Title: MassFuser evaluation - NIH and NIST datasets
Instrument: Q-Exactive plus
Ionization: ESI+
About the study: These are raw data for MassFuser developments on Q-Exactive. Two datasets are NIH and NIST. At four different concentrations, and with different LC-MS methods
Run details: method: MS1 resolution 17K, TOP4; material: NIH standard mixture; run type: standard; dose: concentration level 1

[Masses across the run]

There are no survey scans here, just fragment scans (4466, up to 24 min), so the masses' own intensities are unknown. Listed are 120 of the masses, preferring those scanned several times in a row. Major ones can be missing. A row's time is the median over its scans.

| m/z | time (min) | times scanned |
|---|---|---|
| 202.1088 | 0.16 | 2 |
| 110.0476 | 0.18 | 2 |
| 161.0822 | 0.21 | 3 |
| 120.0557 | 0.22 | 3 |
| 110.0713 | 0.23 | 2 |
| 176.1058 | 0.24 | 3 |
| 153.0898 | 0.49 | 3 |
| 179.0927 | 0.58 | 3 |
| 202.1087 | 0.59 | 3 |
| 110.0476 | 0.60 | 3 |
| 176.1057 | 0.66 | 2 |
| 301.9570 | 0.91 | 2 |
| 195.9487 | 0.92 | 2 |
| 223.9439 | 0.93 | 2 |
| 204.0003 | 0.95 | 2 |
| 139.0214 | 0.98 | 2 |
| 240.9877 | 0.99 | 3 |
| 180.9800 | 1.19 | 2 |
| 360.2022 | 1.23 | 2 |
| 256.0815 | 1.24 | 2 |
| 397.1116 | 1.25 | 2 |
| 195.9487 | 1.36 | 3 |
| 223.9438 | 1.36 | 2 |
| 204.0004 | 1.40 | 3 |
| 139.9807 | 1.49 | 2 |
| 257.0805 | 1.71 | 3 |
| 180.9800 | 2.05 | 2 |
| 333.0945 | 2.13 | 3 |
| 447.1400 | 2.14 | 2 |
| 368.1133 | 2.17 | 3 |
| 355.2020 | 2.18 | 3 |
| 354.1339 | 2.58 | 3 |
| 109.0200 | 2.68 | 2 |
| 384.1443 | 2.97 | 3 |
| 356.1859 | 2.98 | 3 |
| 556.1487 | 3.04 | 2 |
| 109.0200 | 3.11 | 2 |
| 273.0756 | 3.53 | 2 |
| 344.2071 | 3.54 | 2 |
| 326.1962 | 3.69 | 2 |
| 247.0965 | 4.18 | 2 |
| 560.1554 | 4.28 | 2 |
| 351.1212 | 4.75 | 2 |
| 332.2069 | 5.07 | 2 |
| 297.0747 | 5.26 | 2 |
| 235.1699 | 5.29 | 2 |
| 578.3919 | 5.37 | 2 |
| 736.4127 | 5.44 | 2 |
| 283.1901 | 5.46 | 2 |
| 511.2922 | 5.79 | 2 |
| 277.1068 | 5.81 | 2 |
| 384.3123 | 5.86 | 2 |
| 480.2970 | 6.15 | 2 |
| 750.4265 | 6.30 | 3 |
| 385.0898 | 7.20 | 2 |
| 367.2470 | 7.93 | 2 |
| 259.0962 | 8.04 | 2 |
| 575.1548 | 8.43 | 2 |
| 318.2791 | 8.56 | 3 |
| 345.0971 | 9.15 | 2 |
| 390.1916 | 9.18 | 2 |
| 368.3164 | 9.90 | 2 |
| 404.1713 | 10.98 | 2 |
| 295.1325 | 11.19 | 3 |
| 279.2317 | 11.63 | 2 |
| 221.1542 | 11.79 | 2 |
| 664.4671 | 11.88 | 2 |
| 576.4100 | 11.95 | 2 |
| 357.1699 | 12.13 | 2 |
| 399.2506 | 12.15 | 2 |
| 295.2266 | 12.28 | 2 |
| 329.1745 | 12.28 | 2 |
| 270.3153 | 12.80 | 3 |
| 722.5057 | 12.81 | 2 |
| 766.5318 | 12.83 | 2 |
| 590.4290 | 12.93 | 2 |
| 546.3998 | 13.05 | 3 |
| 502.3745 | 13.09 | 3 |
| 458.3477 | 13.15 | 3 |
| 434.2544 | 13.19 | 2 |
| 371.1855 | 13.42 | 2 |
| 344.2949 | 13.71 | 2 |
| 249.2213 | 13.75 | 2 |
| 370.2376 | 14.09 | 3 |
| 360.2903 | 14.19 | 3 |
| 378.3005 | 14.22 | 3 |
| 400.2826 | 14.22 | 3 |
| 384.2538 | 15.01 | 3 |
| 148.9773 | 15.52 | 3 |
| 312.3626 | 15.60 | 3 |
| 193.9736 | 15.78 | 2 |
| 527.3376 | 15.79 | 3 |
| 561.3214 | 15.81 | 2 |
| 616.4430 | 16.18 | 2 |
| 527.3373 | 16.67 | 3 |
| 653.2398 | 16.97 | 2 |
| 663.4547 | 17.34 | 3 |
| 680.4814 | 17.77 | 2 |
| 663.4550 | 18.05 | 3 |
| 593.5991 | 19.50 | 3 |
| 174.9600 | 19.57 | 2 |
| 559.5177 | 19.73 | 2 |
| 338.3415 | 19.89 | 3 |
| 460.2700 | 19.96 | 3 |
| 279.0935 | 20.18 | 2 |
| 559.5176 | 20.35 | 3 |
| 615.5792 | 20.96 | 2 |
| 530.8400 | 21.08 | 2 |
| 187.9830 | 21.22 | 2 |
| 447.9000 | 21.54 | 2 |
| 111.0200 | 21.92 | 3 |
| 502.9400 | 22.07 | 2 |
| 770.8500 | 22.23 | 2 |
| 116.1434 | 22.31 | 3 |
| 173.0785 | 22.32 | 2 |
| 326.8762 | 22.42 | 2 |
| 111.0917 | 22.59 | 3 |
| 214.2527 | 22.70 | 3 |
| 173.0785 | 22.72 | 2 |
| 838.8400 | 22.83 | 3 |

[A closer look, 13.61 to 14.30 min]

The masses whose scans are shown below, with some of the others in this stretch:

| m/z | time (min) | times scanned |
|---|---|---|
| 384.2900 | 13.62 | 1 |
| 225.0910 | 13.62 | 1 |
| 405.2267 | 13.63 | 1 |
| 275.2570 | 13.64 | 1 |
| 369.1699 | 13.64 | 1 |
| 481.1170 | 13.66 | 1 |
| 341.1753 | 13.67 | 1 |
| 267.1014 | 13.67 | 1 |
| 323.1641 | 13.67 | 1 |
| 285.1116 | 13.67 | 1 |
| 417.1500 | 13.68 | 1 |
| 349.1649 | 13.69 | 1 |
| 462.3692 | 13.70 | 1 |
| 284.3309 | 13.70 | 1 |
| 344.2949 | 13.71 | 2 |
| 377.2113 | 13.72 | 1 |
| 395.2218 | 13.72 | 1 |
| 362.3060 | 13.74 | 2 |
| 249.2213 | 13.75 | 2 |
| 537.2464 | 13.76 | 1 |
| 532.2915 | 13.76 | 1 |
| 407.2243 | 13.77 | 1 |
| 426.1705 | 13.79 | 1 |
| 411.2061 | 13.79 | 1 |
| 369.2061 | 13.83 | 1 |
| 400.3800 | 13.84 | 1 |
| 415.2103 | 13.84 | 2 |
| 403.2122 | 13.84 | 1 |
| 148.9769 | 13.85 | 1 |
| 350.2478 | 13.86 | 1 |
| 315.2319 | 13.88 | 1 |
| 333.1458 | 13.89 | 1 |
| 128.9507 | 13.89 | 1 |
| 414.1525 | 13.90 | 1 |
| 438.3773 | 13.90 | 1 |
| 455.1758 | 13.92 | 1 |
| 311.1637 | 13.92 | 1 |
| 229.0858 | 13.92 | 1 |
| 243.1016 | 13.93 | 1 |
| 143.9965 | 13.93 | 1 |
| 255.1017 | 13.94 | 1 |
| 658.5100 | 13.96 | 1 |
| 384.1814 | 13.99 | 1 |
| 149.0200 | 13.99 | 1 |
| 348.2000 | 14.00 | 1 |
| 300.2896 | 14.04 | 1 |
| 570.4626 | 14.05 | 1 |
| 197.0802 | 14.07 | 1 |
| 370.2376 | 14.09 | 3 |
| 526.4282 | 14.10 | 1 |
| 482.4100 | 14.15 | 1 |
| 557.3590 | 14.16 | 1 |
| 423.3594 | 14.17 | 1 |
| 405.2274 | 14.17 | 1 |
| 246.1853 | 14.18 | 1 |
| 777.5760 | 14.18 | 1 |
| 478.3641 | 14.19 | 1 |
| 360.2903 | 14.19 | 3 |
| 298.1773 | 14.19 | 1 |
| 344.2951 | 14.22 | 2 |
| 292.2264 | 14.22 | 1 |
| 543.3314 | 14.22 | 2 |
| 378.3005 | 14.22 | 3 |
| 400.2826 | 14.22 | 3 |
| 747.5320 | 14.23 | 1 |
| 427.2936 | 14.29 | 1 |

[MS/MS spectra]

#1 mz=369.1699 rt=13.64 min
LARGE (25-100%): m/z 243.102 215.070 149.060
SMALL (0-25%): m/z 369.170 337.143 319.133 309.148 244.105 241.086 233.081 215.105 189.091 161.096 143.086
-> Ion formula probably C22H25O5+. Estimated probability 0.54.
Annotated peaks:
143.086 = C11H11+
149.060 = C9H9O2+
161.096 = C11H13O+
189.091 = C12H13O2+
215.070 = C13H11O3+
233.081 = C13H13O4+
241.086 = C15H13O3+
243.102 = C15H15O3+
309.148 = C20H21O3+
319.133 = C21H19O3+
337.143 = C21H21O4+
369.170 = precursor

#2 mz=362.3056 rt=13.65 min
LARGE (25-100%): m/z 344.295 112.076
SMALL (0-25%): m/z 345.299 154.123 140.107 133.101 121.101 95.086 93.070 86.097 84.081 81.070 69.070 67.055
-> The ion is C23H40NO2+. Estimated probability 1.00.
Annotated peaks:
67.055 = C5H7+
69.070 = C5H9+
81.070 = C6H9+
84.081 = C5H10N+
86.097 = C5H12N+
93.070 = C7H9+
95.086 = C7H11+
112.076 = C6H10NO+
121.101 = C9H13+
140.107 = C8H14NO+
154.123 = C9H16NO+
344.295 = C23H38NO+

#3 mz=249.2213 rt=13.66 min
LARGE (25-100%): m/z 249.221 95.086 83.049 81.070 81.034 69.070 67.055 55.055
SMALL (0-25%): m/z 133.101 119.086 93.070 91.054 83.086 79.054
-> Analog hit: FA 18:1 | [M+H-H2O]+ | delta -16.0313 | -CH4. That gives C17H29O+. The link is tentative.
Annotated peaks:
55.055 = C4H7+
67.055 = C5H7+
69.070 = C5H9+
79.054 = C6H7+
81.034 = C5H5O+
81.070 = C6H9+
83.049 = C5H7O+
83.086 = C6H11+
91.054 = C7H7+
93.070 = C7H9+
95.086 = C7H11+
119.086 = C9H11+
133.101 = C10H13+
249.221 = precursor

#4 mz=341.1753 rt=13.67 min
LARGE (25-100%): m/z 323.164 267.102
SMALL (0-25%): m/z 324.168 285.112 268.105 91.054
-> 2-hydroxy-4-methoxy-3-(3-methylbut-2-enyl)-6-(2-phenylethyl)benzoic acid, C21H24O4, [M+H]+, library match (level 2). SMILES COc1cc(CCc2ccccc2)c(C(=O)O)c(O)c1CC=C(C)C.
Annotated peaks:
91.054 = C7H7+ benzyl/tropylium
267.102 = C17H15O3+
285.112 = C17H17O4+ (piece *Cc1c(OC)cc(CCc2ccccc2)c(C(=O)O)c1O)
323.164 = C21H23O3+

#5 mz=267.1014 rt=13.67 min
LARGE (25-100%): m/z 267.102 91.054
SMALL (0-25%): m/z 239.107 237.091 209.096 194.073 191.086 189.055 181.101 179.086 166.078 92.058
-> The ion is C17H15O3+. Estimated probability 0.99.
Annotated peaks:
91.054 = C7H7+
179.086 = C14H11+
181.101 = C14H13+
189.055 = C11H9O3+
209.096 = C15H13O+
237.091 = C16H13O2+
239.107 = C16H15O2+
267.102 = precursor

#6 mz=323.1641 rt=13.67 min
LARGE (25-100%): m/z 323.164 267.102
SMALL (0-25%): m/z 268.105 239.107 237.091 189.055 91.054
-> Appears at about the same time as scan 4, and the two masses fit one molecule, C21H24O4, as [M+H]+ there and [M+H-H2O]+ here. That would make the ion C21H23O3+.
Annotated peaks:
91.054 = C7H7+
189.055 = C11H9O3+
237.091 = C16H13O2+
267.102 = C17H15O3+
323.164 = precursor

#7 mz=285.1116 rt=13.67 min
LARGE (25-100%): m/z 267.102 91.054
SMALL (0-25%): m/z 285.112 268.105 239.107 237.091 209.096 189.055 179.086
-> C17H17O4+; most likely C17H16O4 as [M+H]+. No structure assigned. Estimated probability 0.97.
Annotated peaks:
91.054 = C7H7+
189.055 = C11H9O3+
237.091 = C16H13O2+
239.107 = C16H15O2+
267.102 = C17H15O3+
285.112 = precursor

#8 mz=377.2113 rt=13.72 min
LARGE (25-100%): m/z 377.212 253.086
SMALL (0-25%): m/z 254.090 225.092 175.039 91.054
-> The ion is C25H29O3+. Estimated probability 0.99.
Annotated peaks:
91.054 = C7H7+
175.039 = C10H7O3+
225.092 = C15H13O2+
253.086 = C16H13O3+
377.212 = precursor

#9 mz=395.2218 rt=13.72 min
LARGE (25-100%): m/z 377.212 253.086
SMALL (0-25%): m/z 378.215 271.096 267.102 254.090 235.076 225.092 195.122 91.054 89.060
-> The ion is C25H31O4+. Estimated probability 1.00.
Annotated peaks:
91.054 = C7H7+
225.092 = C15H13O2+
253.086 = C16H13O3+
267.102 = C17H15O3+
271.096 = C16H15O4+
377.212 = C25H29O3+

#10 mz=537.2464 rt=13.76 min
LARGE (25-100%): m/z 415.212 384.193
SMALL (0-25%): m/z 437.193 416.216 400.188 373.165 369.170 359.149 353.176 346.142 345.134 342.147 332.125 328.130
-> Candidate ion formulas, none certain: C29H38NaO8+, score 0.25. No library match.

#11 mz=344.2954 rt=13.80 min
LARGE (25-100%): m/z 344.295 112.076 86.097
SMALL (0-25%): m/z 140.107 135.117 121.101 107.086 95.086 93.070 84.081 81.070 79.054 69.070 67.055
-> The ion is C23H38NO+. Estimated probability 1.00.
Annotated peaks:
67.055 = C5H7+
69.070 = C5H9+
79.054 = C6H7+
81.070 = C6H9+
84.081 = C5H10N+
86.097 = C5H12N+
93.070 = C7H9+
95.086 = C7H11+
107.086 = C8H11+
112.076 = C6H10NO+
121.101 = C9H13+
135.117 = C10H15+
140.107 = C8H14NO+
344.295 = precursor

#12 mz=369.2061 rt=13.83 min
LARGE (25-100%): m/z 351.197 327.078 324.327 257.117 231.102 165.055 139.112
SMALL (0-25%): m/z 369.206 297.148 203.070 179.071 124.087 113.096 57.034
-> Ion formula probably C23H29O4+. Estimated probability 0.89.
Annotated peaks:
57.034 = C3H5O+
113.096 = C7H13O+
139.112 = C9H15O+
165.055 = C9H9O3+
179.071 = C10H11O3+
203.070 = C12H11O3+
231.102 = C14H15O3+
257.117 = C16H17O3+
297.148 = C19H21O3+
351.197 = C23H27O3+
369.206 = precursor

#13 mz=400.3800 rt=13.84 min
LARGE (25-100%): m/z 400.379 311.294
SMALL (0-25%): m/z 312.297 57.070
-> The ion is C24H50NO3+. This scan alone may not settle the call. Estimated probability 0.96.
Annotated peaks:
57.070 = C4H9+
311.294 = C20H39O2+
400.379 = precursor
Candidates for C24H50NO3 [M]+, with the chance of each:
2-hydroxyethyl-dimethyl-(2-octadecanoyloxyethyl)azanium, CCCCCCCCCCCCCCCCCC(=O)OCC[N+](C)(C)CCO: 0.38
other: 0.62

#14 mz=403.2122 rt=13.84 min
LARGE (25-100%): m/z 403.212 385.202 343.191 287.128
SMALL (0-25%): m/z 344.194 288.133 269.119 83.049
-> The ion is C23H31O6+. Estimated probability 1.00. Class: Benzopyrans.
Annotated peaks:
287.128 = C17H19O4+
343.191 = C21H27O4+
385.202 = C23H29O5+
403.212 = precursor

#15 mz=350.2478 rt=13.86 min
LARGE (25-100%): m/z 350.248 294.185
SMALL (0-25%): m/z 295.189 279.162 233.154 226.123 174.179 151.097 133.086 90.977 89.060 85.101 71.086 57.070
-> Neutral losses: C4H8 to 294.185. By mass alone: 89.060 C4H9O2+, 85.101 C6H13+, 71.086 C5H11+, 57.070 C4H9+. Often a marker: 89.060 (polyethylene glycol unit); isomers are possible. No formula scored well. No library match.

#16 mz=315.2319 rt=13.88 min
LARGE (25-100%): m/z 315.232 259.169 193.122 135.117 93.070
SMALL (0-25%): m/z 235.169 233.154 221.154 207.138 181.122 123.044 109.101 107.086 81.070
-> C21H31O2+; most likely C21H30O2 as [M+H]+. No structure assigned. Estimated probability 0.95.
Annotated peaks:
81.070 = C6H9+
93.070 = C7H9+
107.086 = C8H11+
109.101 = C8H13+
123.044 = C7H7O2+
135.117 = C10H15+
181.122 = C11H17O2+
193.122 = C12H17O2+
207.138 = C13H19O2+
221.154 = C14H21O2+
233.154 = C15H21O2+
235.169 = C15H23O2+
259.169 = C17H23O2+
315.232 = precursor
Candidates for C21H30O2 [M+H]+, with the chance of each:
delta9-Tetrahydrocannabinol, CCCCCc1cc(O)c2c(c1)OC(C)(C)C1CCC(C)=CC21: 0.21
Cannabidiol, C=C(C)C1CCC(C)=CC1c1c(O)cc(CCCCC)cc1O: 0.19
Isotetrahydrocannabinol, C=C(C)C1CCC2(C)CC1c1c(O)cc(CCCCC)cc1O2: 0.04
C=C(C)C1CCC=C(C)C1c1c(O)cc(CCCCC)cc1O: 0.04
CC=CC1CCC(C)=CC1c1c(O)cc(CCCCC)cc1O: 0.04
other: 0.48

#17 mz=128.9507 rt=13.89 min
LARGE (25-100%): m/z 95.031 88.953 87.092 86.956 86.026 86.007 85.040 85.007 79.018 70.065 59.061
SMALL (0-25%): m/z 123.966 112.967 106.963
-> No formula scored well. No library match.

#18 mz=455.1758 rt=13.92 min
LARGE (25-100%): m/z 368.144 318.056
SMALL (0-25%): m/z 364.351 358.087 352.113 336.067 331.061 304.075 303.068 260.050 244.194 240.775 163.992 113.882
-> Candidate ion formulas, none certain: C23H27N4O4S+, score 0.09. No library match.

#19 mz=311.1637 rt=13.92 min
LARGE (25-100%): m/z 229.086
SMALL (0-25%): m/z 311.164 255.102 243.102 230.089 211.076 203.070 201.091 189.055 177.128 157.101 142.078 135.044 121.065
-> [M+H]+ of 4-ethenyl-4,10-dimethyl-2-(2-methylprop-1-enyl)-2,3-dihydropyrano[3,2-c]chromen-5-one (C20H22O3); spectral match. C=CC1(C)CC(C=C(C)C)Oc2c1c(=O)oc1cccc(C)c21.
Annotated peaks:
121.065 = C8H9O+
135.044 = C8H7O2+
142.078 = C11H10+•
157.101 = C12H13+
177.128 = C12H17O+
189.055 = C11H9O3+
201.091 = C13H13O2+
203.070 = C12H11O3+
211.076 = C14H11O2+
229.086 = C14H13O3+
243.102 = C15H15O3+
255.102 = C16H15O3+ (piece *C1CC(C)(C=C)c2c(c3c(C)cccc3oc2=O)O1)
311.164 = precursor

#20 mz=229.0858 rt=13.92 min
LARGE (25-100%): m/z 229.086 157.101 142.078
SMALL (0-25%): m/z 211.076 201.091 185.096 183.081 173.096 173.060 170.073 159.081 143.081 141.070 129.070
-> C14H12O3, [M+H]+: trioxsalen or an isomer (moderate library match). Cc1cc2cc3c(C)cc(=O)oc3c(C)c2o1.
Annotated peaks:
129.070 = C10H9+
142.078 = C11H10+•
157.101 = C12H13+
173.096 = C12H13O+
185.096 = C13H13O+
201.091 = C13H13O2+
229.086 = precursor

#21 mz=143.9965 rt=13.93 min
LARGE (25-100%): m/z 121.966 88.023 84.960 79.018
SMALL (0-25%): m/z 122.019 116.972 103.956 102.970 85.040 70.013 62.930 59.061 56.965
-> By mass alone: 79.018 C5H3O+. No formula scored well. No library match.

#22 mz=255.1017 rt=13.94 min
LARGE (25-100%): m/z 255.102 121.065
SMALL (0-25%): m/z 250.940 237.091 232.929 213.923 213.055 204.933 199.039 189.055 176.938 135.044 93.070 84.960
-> The ion is C16H15O3+. Estimated probability 0.98.
Annotated peaks:
93.070 = C7H9+
121.065 = C8H9O+
135.044 = C8H7O2+
189.055 = C11H9O3+
199.039 = C12H7O3+
213.055 = C13H9O3+
237.091 = C16H13O2+
255.102 = precursor

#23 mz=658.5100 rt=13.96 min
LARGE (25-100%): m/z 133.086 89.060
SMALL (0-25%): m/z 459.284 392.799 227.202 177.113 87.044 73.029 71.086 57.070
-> C33H72NO11+; most likely C33H68O11 as [M+NH4]+. No structure assigned. Estimated probability 0.77. Class: Organooxygen compounds.
Annotated peaks:
57.070 = C4H9+
71.086 = C5H11+
73.029 = C3H5O2+
87.044 = C4H7O2+
89.060 = C4H9O2+
133.086 = C6H13O3+
177.113 = C8H17O4+
227.202 = C14H27O2+
Candidates for C33H68O11 [M+NH4]+, with the chance of each:
C13-Alcohol-10-ethoxylate, CCCCCCCCCCCCCOCCOCCOCCOCCOCCOCCOCCOCCOCCOCCO: 0.23
CCCCCCCCCCCC(C)OCCOCCOCCOCCOCCOCCOCCOCCOCCOCCO: 0.20
CC(C)CCCCCCCCCCOCCOCCOCCOCCOCCOCCOCCOCCOCCOCCO: 0.05
other: 0.52

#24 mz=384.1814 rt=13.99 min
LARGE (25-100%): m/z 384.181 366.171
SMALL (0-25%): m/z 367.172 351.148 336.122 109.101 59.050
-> Neutral losses: H2O to 366.171. Candidate ion formulas, none certain: C22H26NO5+, score 0.77; C17H31NNaO5S+, score 0.10. The first would be C22H25NO5 as [M+H]+. Assuming C22H26NO5+: assigned ions: 366.171 C22H24NO4+, 109.101 C8H13+, 59.050 C3H7O+. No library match.

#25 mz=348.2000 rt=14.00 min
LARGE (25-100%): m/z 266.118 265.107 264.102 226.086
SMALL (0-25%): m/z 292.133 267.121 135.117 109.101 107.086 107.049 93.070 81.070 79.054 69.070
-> Reads as calcium adduct ion (CaC14H34N3O2S+). Estimated probability 0.50.

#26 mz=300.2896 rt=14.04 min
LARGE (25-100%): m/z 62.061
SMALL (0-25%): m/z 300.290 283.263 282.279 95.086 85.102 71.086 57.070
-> Level 2: Palmitoylethanolamide | C18H37NO2 | [M+H]+ | CCCCCCCCCCCCCCCC(=O)NCCO Chain, branch and double-bond positions are not determined.
Annotated peaks:
57.070 = C4H9+
62.061 = C2H8NO+
71.086 = C5H11+
85.102 = C6H13+
95.086 = C7H11+
282.279 = C18H36NO+
283.263 = C18H35O2+
300.290 = precursor

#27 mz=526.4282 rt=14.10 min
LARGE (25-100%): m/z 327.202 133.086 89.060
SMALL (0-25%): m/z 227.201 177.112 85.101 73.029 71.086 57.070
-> C27H60NO8+; most likely C27H56O8 as [M+NH4]+. No structure assigned. Estimated probability 0.97. Class: Organooxygen compounds.
Annotated peaks:
57.070 = C4H9+
71.086 = C5H11+
73.029 = C3H5O2+
85.101 = C6H13+
227.201 = C14H27O2+
327.202 = C14H31O8+
Candidates for C27H56O8 [M+NH4]+, with the chance of each:
CCCCCCCCCCCCCOCCOCCOCCOCCOCCOCCOCCO: 0.19
CCCCCCCCCCCC(C)OCCOCCOCCOCCOCCOCCOCCO (in silico): 0.10
other: 0.71

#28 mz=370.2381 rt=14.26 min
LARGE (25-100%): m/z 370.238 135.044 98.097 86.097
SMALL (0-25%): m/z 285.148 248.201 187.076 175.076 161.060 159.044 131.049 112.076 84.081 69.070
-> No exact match. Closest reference: piperettine, O=C(CCCCC=Cc1ccc2c(c1)OCO2)N1CCCCC1 ([M+H]+ 316.1907), shifted by +54.0470 (+C4H6). So [M+H]+ of C23H31NO3. The formula is firmer than the structure.
Annotated peaks:
84.081 = C5H10N+
86.097 = C5H12N+
98.097 = C6H12N+
112.076 = C6H10NO+
135.044 = C8H7O2+
187.076 = C12H11O2+
248.201 = C16H26NO+
285.148 = C18H21O3+
370.238 = precursor

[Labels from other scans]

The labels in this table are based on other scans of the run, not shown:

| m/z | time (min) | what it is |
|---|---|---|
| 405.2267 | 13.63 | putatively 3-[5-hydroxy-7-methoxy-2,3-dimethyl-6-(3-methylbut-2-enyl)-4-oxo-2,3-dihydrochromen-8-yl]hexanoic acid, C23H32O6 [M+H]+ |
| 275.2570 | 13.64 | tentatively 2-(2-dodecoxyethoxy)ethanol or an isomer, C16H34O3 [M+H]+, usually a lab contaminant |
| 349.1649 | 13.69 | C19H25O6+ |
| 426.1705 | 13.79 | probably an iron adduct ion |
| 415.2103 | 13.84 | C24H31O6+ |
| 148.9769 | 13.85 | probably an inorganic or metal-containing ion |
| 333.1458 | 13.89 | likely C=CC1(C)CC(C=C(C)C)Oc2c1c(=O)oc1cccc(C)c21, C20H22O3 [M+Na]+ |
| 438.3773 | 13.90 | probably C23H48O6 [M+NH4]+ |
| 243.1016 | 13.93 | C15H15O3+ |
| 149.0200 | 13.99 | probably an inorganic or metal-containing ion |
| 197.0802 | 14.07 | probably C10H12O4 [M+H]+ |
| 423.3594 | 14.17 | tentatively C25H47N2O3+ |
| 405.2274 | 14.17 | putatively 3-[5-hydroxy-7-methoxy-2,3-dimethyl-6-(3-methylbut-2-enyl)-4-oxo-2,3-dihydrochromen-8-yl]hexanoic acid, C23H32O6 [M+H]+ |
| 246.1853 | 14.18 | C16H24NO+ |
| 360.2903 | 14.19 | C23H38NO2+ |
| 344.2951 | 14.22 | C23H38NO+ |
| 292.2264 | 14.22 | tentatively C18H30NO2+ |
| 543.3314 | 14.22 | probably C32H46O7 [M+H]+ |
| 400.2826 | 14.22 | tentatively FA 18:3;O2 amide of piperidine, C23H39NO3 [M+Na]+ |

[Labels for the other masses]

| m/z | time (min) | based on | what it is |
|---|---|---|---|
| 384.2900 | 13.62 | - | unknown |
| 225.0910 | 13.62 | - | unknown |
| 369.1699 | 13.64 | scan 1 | tentatively C22H25O5+ |
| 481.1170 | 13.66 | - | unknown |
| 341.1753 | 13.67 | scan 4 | putatively 2-hydroxy-4-methoxy-3-(3-methylbut-2-enyl)-6-(2-phenylethyl)benzoic acid, C21H24O4 [M+H]+ |
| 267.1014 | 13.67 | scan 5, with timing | probably [M+H-H2O]+ of the molecule that gives 285.1116 (C17H16O4) |
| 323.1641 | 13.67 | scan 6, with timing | probably [M+H-H2O]+ of the molecule that gives 341.1753 (C21H24O4) |
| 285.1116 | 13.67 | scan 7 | probably C17H16O4 [M+H]+ |
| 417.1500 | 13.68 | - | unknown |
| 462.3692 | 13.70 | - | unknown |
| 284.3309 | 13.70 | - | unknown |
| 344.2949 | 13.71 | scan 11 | C23H38NO+ |
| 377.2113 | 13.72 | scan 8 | C25H29O3+ |
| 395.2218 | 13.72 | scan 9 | C25H31O4+ |
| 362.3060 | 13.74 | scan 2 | C23H40NO2+ |
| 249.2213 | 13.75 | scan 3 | C17H29O+ |
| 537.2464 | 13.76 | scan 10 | unknown |
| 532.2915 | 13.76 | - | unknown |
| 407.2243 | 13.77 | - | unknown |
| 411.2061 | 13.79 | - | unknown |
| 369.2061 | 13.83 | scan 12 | tentatively C23H29O4+ |
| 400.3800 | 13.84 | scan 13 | probably C24H50NO3+ |
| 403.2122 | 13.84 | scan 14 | C23H31O6+ |
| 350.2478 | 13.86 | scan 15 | unknown |
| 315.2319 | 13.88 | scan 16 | probably C21H30O2 [M+H]+ |
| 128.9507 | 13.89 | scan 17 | unknown |
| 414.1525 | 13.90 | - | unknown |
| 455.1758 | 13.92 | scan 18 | unknown |
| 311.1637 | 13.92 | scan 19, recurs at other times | putatively 4-ethenyl-4,10-dimethyl-2-(2-methylprop-1-enyl)-2,3-dihydropyrano[3,2-c]chromen-5-one, C20H22O3 [M+H]+ (perhaps background, or a peak's tail) |
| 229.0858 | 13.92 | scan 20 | tentatively trioxsalen or an isomer, C14H12O3 [M+H]+ |
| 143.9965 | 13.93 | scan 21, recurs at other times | unknown (perhaps background, or a peak's tail) |
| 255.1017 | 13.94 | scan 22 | C16H15O3+ |
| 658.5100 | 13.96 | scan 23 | probably C33H68O11 [M+NH4]+ |
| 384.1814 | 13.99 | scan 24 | unknown |
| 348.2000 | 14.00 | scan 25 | probably a calcium adduct ion |
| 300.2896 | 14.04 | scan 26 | putatively Palmitoylethanolamide or an isomer, C18H37NO2 [M+H]+ |
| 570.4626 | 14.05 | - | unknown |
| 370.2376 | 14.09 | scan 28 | probably C23H31NO3 [M+H]+ |
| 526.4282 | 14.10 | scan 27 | probably C27H56O8 [M+NH4]+ |
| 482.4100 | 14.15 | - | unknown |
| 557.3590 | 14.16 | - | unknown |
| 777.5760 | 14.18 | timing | probably [2M+Na]+ of the molecule that gives 400.2826 (tentatively FA 18:3;O2 amide of piperidine) |
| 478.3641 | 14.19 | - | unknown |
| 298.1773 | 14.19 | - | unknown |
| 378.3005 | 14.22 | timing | probably [M+H]+ of the molecule that gives 400.2826 (tentatively FA 18:3;O2 amide of piperidine) |
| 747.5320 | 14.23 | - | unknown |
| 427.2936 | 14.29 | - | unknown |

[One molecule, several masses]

- At 13.67 min, 2 masses probably come from one molecule, putatively 2-hydroxy-4-methoxy-3-(3-methylbut-2-enyl)-6-(2-phenylethyl)benzoic acid (C21H24O4): 341.1753 [M+H]+ and 323.1641 [M+H-H2O]+.
- At 13.67 min, 2 masses probably come from one molecule, C17H16O4: 285.1116 [M+H]+ and 267.1014 [M+H-H2O]+.
- At 14.22 min, 3 masses probably come from one molecule, tentatively FA 18:3;O2 amide of piperidine (C23H39NO3): 400.2826 [M+Na]+, 378.3005 [M+H]+ and 777.5760 [2M+Na]+.